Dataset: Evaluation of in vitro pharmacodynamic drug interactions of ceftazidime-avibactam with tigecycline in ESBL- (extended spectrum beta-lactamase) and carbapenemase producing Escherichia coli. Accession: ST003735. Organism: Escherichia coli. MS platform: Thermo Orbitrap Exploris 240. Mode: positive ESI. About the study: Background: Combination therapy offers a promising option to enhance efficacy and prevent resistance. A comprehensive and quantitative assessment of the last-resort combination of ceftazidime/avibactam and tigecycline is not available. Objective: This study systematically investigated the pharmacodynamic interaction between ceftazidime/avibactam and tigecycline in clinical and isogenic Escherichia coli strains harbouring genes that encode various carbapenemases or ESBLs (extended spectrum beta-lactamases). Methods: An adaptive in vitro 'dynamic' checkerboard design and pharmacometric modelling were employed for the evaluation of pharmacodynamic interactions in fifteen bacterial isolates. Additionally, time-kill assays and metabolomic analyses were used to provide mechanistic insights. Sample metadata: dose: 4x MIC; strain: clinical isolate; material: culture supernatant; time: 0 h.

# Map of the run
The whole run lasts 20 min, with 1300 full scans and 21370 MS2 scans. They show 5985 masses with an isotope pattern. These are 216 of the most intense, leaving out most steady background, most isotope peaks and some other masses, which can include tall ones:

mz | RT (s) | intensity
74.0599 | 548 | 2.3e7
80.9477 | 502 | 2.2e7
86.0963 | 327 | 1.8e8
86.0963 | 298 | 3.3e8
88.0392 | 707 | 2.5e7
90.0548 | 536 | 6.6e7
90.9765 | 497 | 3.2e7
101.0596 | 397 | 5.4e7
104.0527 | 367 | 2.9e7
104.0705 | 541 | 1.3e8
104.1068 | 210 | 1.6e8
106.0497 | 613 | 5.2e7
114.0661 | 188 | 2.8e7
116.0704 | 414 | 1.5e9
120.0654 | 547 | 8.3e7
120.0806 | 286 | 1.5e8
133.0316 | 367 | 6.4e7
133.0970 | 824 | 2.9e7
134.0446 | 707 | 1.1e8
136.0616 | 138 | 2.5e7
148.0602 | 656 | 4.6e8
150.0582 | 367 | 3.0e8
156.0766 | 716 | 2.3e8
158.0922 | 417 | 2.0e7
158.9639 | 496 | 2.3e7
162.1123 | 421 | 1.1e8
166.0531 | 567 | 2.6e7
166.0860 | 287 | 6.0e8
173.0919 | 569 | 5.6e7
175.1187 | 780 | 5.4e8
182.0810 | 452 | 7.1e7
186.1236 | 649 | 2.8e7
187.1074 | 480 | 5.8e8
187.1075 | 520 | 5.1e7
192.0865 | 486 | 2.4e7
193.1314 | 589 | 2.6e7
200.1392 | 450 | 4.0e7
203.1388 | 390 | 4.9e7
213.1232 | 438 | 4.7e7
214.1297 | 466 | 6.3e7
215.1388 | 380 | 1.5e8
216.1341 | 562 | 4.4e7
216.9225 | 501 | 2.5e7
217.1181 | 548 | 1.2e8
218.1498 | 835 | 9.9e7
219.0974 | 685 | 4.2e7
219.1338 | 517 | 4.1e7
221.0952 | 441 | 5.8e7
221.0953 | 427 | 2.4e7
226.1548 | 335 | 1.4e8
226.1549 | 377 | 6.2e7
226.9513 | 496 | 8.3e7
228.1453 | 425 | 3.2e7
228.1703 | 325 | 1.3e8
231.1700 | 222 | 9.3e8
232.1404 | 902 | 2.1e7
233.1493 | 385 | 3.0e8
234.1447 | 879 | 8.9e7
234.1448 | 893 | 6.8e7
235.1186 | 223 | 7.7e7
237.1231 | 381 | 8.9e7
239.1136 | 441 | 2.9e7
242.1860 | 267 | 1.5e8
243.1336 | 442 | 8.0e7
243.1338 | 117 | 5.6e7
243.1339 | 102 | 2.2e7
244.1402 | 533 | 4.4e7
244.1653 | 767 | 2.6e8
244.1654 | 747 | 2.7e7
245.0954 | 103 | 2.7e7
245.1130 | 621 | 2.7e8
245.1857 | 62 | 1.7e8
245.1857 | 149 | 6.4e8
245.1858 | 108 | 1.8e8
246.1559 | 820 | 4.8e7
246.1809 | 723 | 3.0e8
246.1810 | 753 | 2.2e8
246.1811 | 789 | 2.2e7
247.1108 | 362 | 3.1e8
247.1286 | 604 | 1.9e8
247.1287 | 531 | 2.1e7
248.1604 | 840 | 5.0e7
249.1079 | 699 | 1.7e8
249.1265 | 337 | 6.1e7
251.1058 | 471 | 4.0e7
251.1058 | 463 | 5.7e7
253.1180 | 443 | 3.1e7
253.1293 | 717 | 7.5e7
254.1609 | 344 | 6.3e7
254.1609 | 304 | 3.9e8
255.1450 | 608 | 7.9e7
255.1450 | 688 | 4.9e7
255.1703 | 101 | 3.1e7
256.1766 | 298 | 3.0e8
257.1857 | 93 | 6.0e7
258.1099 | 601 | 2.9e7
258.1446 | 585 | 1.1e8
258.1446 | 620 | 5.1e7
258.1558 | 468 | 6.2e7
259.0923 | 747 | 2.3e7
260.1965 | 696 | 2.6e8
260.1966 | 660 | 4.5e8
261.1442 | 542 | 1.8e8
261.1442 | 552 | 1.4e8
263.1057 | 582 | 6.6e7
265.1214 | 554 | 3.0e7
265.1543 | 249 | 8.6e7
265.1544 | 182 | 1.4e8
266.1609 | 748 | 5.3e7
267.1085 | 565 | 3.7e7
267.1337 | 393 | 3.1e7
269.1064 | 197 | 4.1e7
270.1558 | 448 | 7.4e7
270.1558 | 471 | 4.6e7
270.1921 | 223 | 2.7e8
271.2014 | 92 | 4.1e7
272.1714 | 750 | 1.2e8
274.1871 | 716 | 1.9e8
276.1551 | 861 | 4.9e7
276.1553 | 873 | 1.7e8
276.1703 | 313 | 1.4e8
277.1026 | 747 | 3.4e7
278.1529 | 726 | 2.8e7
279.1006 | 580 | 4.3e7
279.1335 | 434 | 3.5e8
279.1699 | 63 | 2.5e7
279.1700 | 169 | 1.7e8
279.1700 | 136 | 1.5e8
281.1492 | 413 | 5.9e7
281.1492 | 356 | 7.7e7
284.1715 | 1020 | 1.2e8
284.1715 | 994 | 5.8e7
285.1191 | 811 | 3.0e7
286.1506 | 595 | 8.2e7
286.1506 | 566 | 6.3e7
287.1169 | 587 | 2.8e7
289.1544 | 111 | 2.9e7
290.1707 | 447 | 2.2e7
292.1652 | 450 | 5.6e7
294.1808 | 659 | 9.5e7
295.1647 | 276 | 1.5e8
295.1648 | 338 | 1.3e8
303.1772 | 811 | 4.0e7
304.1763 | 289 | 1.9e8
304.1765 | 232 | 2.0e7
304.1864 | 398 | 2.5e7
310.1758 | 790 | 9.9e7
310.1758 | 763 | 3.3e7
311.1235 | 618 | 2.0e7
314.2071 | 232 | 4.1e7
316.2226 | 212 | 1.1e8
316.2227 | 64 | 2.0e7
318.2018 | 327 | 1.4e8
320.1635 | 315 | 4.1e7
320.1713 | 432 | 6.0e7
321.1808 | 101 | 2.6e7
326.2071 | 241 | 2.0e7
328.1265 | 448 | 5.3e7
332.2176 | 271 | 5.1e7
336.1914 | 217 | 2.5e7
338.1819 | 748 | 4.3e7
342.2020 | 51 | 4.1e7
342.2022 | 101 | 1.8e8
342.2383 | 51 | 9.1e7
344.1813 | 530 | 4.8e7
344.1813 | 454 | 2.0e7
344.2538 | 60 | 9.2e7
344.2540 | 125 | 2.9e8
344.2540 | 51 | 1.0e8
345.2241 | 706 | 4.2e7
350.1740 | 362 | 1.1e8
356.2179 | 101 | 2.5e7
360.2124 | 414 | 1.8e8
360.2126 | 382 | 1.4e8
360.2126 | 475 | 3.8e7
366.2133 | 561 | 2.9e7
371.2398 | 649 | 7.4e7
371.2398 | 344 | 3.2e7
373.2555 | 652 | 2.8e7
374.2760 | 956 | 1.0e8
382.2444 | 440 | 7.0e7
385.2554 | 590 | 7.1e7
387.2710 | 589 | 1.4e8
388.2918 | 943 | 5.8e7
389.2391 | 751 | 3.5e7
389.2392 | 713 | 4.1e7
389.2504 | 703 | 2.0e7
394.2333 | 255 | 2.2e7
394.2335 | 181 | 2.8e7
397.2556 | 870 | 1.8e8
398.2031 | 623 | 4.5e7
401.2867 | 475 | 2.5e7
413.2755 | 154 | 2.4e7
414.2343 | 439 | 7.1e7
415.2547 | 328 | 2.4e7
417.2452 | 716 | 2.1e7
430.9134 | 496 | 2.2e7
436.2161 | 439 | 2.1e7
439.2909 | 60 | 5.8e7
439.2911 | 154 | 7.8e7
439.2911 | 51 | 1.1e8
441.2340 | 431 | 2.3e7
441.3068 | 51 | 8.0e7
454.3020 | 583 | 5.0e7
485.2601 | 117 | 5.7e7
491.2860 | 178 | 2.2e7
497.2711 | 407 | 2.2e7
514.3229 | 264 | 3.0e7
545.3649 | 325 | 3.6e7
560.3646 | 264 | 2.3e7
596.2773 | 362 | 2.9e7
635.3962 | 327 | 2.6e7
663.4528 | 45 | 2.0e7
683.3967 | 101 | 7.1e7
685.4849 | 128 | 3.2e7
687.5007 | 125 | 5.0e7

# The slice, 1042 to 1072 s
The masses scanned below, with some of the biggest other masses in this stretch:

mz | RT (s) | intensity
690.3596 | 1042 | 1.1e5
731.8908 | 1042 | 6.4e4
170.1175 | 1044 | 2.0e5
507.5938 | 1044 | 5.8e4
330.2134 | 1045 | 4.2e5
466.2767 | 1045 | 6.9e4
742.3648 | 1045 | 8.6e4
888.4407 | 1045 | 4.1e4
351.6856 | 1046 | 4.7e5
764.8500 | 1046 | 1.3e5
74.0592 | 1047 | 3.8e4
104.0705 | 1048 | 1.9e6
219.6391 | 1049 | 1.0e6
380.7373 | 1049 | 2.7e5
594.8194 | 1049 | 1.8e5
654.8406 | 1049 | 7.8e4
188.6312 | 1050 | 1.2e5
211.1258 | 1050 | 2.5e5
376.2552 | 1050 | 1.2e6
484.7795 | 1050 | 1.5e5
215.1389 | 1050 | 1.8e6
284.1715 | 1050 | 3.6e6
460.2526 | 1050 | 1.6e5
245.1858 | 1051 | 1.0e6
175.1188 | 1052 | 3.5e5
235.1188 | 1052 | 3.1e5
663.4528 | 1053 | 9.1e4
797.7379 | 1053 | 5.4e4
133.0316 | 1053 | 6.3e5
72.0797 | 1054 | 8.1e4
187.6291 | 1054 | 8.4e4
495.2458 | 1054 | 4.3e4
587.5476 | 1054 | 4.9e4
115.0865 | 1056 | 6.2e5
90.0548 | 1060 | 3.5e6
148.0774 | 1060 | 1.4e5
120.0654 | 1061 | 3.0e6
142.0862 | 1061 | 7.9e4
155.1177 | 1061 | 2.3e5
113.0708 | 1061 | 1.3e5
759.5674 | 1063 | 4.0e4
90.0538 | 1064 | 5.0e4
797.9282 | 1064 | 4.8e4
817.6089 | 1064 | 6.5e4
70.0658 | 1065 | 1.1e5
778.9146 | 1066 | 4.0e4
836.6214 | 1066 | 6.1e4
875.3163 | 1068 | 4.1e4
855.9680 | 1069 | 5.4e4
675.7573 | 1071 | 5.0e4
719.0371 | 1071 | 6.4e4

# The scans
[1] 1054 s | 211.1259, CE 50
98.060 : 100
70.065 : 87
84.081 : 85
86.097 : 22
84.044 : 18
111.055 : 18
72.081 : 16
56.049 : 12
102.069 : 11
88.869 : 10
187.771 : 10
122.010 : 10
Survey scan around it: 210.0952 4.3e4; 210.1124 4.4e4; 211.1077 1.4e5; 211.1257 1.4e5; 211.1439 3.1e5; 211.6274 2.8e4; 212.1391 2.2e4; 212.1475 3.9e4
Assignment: Low-mass fragments fit 86.097 C5H12N+, 84.081 C5H10N+, 72.081 C4H10N+, 70.065 C4H8N+, 56.049 C3H6N+. Commonly read as 86.097 (leucine or isoleucine immonium), 84.081 (lysine or pipecolate immonium), 70.065 (proline immonium), though other structures fit. The spectrum may be mixed.

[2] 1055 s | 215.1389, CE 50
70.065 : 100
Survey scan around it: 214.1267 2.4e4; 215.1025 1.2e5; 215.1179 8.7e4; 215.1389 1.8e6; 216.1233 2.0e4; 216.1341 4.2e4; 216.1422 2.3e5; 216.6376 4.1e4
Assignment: [M+H]+ of C10H18N2O3; a weak lead is H-Pro-Val-OH, CC(C)C(NC(=O)C1CCCN1)C(=O)O or something close to it.
Structure candidates for C10H18N2O3 [M+H]+, most likely first: H-Pro-Val-OH, CC(C)C(NC(=O)C1CCCN1)C(=O)O 36%; other 64%
Peak assignments: 70.065 C4H8N+

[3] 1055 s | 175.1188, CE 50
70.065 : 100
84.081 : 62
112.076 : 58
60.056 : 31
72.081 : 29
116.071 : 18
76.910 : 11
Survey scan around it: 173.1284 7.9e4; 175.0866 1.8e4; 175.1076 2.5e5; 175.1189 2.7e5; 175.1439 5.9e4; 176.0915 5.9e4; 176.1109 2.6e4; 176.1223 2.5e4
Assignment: [M+H]+ of C6H14N4O2, probably Arginine, NC(N)=NCCCC(N)C(=O)O. Class: Carboxylic acids and derivatives. The spectrum may be mixed.
Structure candidates for C6H14N4O2 [M+H]+, most likely first: Arginine, NC(N)=NCCCC(N)C(=O)O 79%; other 21%
Peak assignments: 116.071 C5H10NO2+ from *CCCC(N)C(=O)O; 84.081 C5H10N+; 72.081 C4H10N+; 70.065 C4H8N+

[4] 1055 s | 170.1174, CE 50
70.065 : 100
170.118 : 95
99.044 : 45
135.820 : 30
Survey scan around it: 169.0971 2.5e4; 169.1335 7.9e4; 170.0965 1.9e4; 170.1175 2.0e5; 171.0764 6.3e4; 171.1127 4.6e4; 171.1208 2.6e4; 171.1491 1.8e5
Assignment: Ion C9H16NO2+, likely [M+H]+ of C9H15NO2; structure open.
Peak assignments: 170.118 precursor; 99.044 C5H7O2+; 70.065 C4H8N+

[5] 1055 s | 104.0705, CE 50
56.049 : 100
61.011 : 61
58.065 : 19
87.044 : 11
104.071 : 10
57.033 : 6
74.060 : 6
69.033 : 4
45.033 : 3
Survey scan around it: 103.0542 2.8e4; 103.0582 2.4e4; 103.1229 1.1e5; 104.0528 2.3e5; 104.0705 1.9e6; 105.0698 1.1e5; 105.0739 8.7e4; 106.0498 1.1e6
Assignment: Ion C4H10NO2+, likely [M+H]+ of C4H9NO2; structure open.
Structure candidates for C4H9NO2 [M+H]+, most likely first: (3-aminooxetan-3-yl)methanol, NC1(CO)COC1 11%; other 89%
Peak assignments: 104.071 precursor; 87.044 C4H7O2+; 74.060 C3H8NO+; 58.065 C3H8N+; 57.033 C3H5O+; 56.049 C3H6N+

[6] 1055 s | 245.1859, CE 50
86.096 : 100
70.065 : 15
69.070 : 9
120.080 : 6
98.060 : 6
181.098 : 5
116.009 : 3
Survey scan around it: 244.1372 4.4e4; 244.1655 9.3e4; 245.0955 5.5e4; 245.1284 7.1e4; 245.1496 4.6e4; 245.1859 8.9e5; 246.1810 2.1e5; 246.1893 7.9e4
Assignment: [M+H]+ of C12H24N2O3; a weak lead is H-Leu-Ile-OH, CCC(C)C(NC(=O)C(N)CC(C)C)C(=O)O or something close to it. Class: Carboxylic acids and derivatives.
Peak assignments: 120.080 C8H10N+; 98.060 C5H8NO+; 86.096 C5H12N+; 70.065 C4H8N+; 69.070 C5H9+

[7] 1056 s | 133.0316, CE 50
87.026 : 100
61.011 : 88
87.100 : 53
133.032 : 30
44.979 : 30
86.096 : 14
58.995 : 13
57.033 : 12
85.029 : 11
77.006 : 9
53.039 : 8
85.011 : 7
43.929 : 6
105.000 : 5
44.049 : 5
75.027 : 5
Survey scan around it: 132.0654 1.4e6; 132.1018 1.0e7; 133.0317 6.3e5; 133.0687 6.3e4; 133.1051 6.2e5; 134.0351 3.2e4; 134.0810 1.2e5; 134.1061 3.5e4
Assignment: Precursor loses CH2O2 to 87.026. Low-mass fragments fit 57.033 C3H5O+, 53.039 C4H5+. The spectrum may be mixed.

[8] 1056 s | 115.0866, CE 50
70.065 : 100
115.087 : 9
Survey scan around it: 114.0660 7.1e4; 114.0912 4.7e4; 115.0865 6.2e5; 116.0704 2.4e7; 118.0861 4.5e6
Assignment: The ion is C5H11N2O+. Class: Carboxylic acids and derivatives.
Peak assignments: 115.087 precursor; 70.065 C4H8N+

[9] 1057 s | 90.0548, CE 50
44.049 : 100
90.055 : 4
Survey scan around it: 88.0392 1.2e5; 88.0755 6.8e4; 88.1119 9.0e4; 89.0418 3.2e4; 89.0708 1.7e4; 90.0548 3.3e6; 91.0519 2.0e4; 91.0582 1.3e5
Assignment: Tentatively Alanine, CC(N)C(=O)O (C3H7NO2, [M+H]+).
Structure candidates for C3H7NO2 [M+H]+, most likely first: Alanine, CC(N)C(=O)O 51%; Sarcosine, CNCC(=O)O 13%; other 36%
Peak assignments: 90.055 precursor; 44.049 C2H6N+

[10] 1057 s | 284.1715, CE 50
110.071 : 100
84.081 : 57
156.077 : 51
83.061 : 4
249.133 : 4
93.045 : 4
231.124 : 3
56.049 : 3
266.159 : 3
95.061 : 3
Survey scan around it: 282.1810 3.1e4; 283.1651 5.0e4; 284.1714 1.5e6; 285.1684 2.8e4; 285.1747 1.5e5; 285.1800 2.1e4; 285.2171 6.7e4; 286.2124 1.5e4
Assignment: [M+H]+ of C12H21N5O3; a weak lead is Histidinyl-Lysine, NCCCCC(NC(=O)C(N)Cc1c[nH]cn1)C(=O)O or something close to it. Class: Carboxylic acids and derivatives.
Structure candidates for C12H21N5O3 [M+H]+, most likely first: Histidinyl-Lysine, NCCCCC(NC(=O)C(N)Cc1c[nH]cn1)C(=O)O 33%; lysylhistidine, NCCCCC(N)C(=O)NC(Cc1cnc[nH]1)C(=O)O 14%; other 53%
Peak assignments: 156.077 C6H10N3O2+; 110.071 C5H8N3+; 84.081 C5H10N+; 83.061 C4H7N2+

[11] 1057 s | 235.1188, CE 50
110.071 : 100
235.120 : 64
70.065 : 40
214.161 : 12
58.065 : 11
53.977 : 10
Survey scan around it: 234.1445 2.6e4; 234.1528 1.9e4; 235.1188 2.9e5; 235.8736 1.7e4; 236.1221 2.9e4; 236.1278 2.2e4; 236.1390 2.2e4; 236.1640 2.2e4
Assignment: [M+H]+ of C11H14N4O2, probably Cyclo(his-pro), O=C1C(Cc2cnc[nH]2)N=C(O)C2CCCN12. Class: Carboxylic acids and derivatives.
Structure candidates for C11H14N4O2 [M+H]+, most likely first: Cyclo(his-pro), O=C1C(Cc2cnc[nH]2)N=C(O)C2CCCN12 90%; other 10%
Peak assignments: 235.120 precursor; 110.071 C5H8N3+ histidine immonium; 70.065 C4H8N+ pyrrolinium (proline/pyrrolidine immonium); 58.065 C3H8N+

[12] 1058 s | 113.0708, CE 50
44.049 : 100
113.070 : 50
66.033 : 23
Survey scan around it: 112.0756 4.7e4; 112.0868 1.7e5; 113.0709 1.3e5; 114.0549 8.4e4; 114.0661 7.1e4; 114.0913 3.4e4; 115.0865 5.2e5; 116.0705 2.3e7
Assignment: The ion is C5H9N2O+. A better scan would help confirm this.
Peak assignments: 113.070 precursor; 66.033 C4H4N+; 44.049 C2H6N+

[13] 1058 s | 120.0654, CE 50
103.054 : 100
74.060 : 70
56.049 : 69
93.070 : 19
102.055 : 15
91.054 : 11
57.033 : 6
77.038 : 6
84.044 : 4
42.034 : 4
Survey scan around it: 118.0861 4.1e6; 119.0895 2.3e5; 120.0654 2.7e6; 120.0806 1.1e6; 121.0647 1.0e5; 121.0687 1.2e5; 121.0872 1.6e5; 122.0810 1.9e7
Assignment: The ion is C4H10NO3+. Class: Carboxylic acids and derivatives.
Peak assignments: 102.055 C4H8NO2+; 84.044 C4H6NO+; 74.060 C3H8NO+; 57.033 C3H5O+; 56.049 C3H6N+

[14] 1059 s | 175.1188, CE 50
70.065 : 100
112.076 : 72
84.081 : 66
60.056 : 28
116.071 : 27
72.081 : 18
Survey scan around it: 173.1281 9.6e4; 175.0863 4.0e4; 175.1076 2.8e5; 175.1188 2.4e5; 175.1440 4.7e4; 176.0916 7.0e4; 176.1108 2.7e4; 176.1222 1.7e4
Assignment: [M+H]+ of C6H14N4O2, probably Arginine, NC(N)=NCCCC(N)C(=O)O. Class: Carboxylic acids and derivatives. The spectrum may be mixed.
Structure candidates for C6H14N4O2 [M+H]+, most likely first: Arginine, NC(N)=NCCCC(N)C(=O)O 79%; other 21%
Peak assignments: 116.071 C5H10NO2+ from *CCCC(N)C(=O)O; 84.081 C5H10N+; 72.081 C4H10N+; 70.065 C4H8N+

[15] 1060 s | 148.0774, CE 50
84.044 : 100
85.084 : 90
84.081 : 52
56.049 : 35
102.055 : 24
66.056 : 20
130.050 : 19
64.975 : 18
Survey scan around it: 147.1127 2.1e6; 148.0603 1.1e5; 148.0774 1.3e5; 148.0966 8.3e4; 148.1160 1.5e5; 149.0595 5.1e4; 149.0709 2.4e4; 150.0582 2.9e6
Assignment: Low-mass fragments fit 84.081 C5H10N+, 56.049 C3H6N+. Commonly read as 84.081 (lysine or pipecolate immonium), though other structures fit. The spectrum may be mixed.

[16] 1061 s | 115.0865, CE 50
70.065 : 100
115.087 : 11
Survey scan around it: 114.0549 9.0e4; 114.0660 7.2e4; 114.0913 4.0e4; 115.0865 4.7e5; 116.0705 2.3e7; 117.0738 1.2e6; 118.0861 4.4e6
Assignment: The ion is C5H11N2O+. Class: Carboxylic acids and derivatives.
Peak assignments: 115.087 precursor; 70.065 C4H8N+

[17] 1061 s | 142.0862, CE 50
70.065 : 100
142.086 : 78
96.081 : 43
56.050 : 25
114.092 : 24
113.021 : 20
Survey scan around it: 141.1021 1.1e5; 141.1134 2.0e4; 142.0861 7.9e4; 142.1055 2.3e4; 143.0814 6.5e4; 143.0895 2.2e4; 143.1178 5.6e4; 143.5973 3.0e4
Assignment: Precursor loses CO to 114.092, CH2O2 to 96.081. Low-mass fragments fit 96.081 C6H10N+, 70.065 C4H8N+. Commonly read as 70.065 (proline immonium), though other structures fit.

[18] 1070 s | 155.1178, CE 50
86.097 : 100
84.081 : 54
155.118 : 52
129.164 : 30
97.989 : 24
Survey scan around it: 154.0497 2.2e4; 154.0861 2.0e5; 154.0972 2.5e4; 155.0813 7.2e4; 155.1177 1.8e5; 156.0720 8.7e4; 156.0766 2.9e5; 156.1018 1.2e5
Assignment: Ion C8H15N2O+, likely [M+H]+ of C8H14N2O; structure open.
Peak assignments: 155.118 precursor; 86.097 C5H12N+; 84.081 C5H10N+

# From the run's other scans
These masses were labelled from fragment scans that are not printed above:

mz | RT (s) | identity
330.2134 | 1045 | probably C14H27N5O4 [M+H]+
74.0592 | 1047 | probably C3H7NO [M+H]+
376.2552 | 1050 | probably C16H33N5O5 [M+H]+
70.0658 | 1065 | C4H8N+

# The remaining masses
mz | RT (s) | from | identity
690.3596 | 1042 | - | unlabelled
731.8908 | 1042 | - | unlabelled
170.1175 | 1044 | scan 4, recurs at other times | probably C9H15NO2 [M+H]+ (perhaps background, or a peak's tail)
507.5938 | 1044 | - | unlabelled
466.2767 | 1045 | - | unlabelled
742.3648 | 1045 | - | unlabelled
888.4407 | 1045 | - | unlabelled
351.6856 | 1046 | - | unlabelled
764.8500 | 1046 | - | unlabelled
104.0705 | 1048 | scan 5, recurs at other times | probably C4H9NO2 [M+H]+ (perhaps background, or a peak's tail)
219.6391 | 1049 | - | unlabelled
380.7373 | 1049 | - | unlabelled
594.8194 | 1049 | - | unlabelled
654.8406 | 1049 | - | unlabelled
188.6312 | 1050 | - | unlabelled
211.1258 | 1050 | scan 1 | unlabelled
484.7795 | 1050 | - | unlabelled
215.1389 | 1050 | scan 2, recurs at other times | tentatively H-Pro-Val-OH or an isomer, C10H18N2O3 [M+H]+ (perhaps background, or a peak's tail)
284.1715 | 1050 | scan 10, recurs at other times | tentatively Histidinyl-Lysine or an isomer, C12H21N5O3 [M+H]+ (perhaps background, or a peak's tail)
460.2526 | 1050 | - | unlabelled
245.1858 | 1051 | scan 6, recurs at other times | tentatively H-Leu-Ile-OH or an isomer, C12H24N2O3 [M+H]+ (perhaps background, or a peak's tail)
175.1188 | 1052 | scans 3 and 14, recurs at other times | likely Arginine, C6H14N4O2 [M+H]+ (the spectrum may be mixed) (perhaps background, or a peak's tail)
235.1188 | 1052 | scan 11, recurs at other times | likely Cyclo(his-pro), C11H14N4O2 [M+H]+ (perhaps background, or a peak's tail)
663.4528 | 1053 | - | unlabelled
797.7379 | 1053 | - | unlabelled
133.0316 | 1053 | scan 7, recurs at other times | unlabelled (perhaps background, or a peak's tail)
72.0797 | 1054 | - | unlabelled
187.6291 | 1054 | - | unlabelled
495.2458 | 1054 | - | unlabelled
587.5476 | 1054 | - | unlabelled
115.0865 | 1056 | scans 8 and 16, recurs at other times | C5H11N2O+ (perhaps background, or a peak's tail)
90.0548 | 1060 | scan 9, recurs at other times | tentatively Alanine, C3H7NO2 [M+H]+ (perhaps background, or a peak's tail)
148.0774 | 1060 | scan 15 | unlabelled
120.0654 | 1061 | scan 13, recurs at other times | C4H10NO3+ (perhaps background, or a peak's tail)
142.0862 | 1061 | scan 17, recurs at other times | unlabelled (perhaps background, or a peak's tail)
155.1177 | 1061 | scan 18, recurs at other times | probably C8H14N2O [M+H]+ (perhaps background, or a peak's tail)
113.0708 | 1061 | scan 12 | probably C5H9N2O+
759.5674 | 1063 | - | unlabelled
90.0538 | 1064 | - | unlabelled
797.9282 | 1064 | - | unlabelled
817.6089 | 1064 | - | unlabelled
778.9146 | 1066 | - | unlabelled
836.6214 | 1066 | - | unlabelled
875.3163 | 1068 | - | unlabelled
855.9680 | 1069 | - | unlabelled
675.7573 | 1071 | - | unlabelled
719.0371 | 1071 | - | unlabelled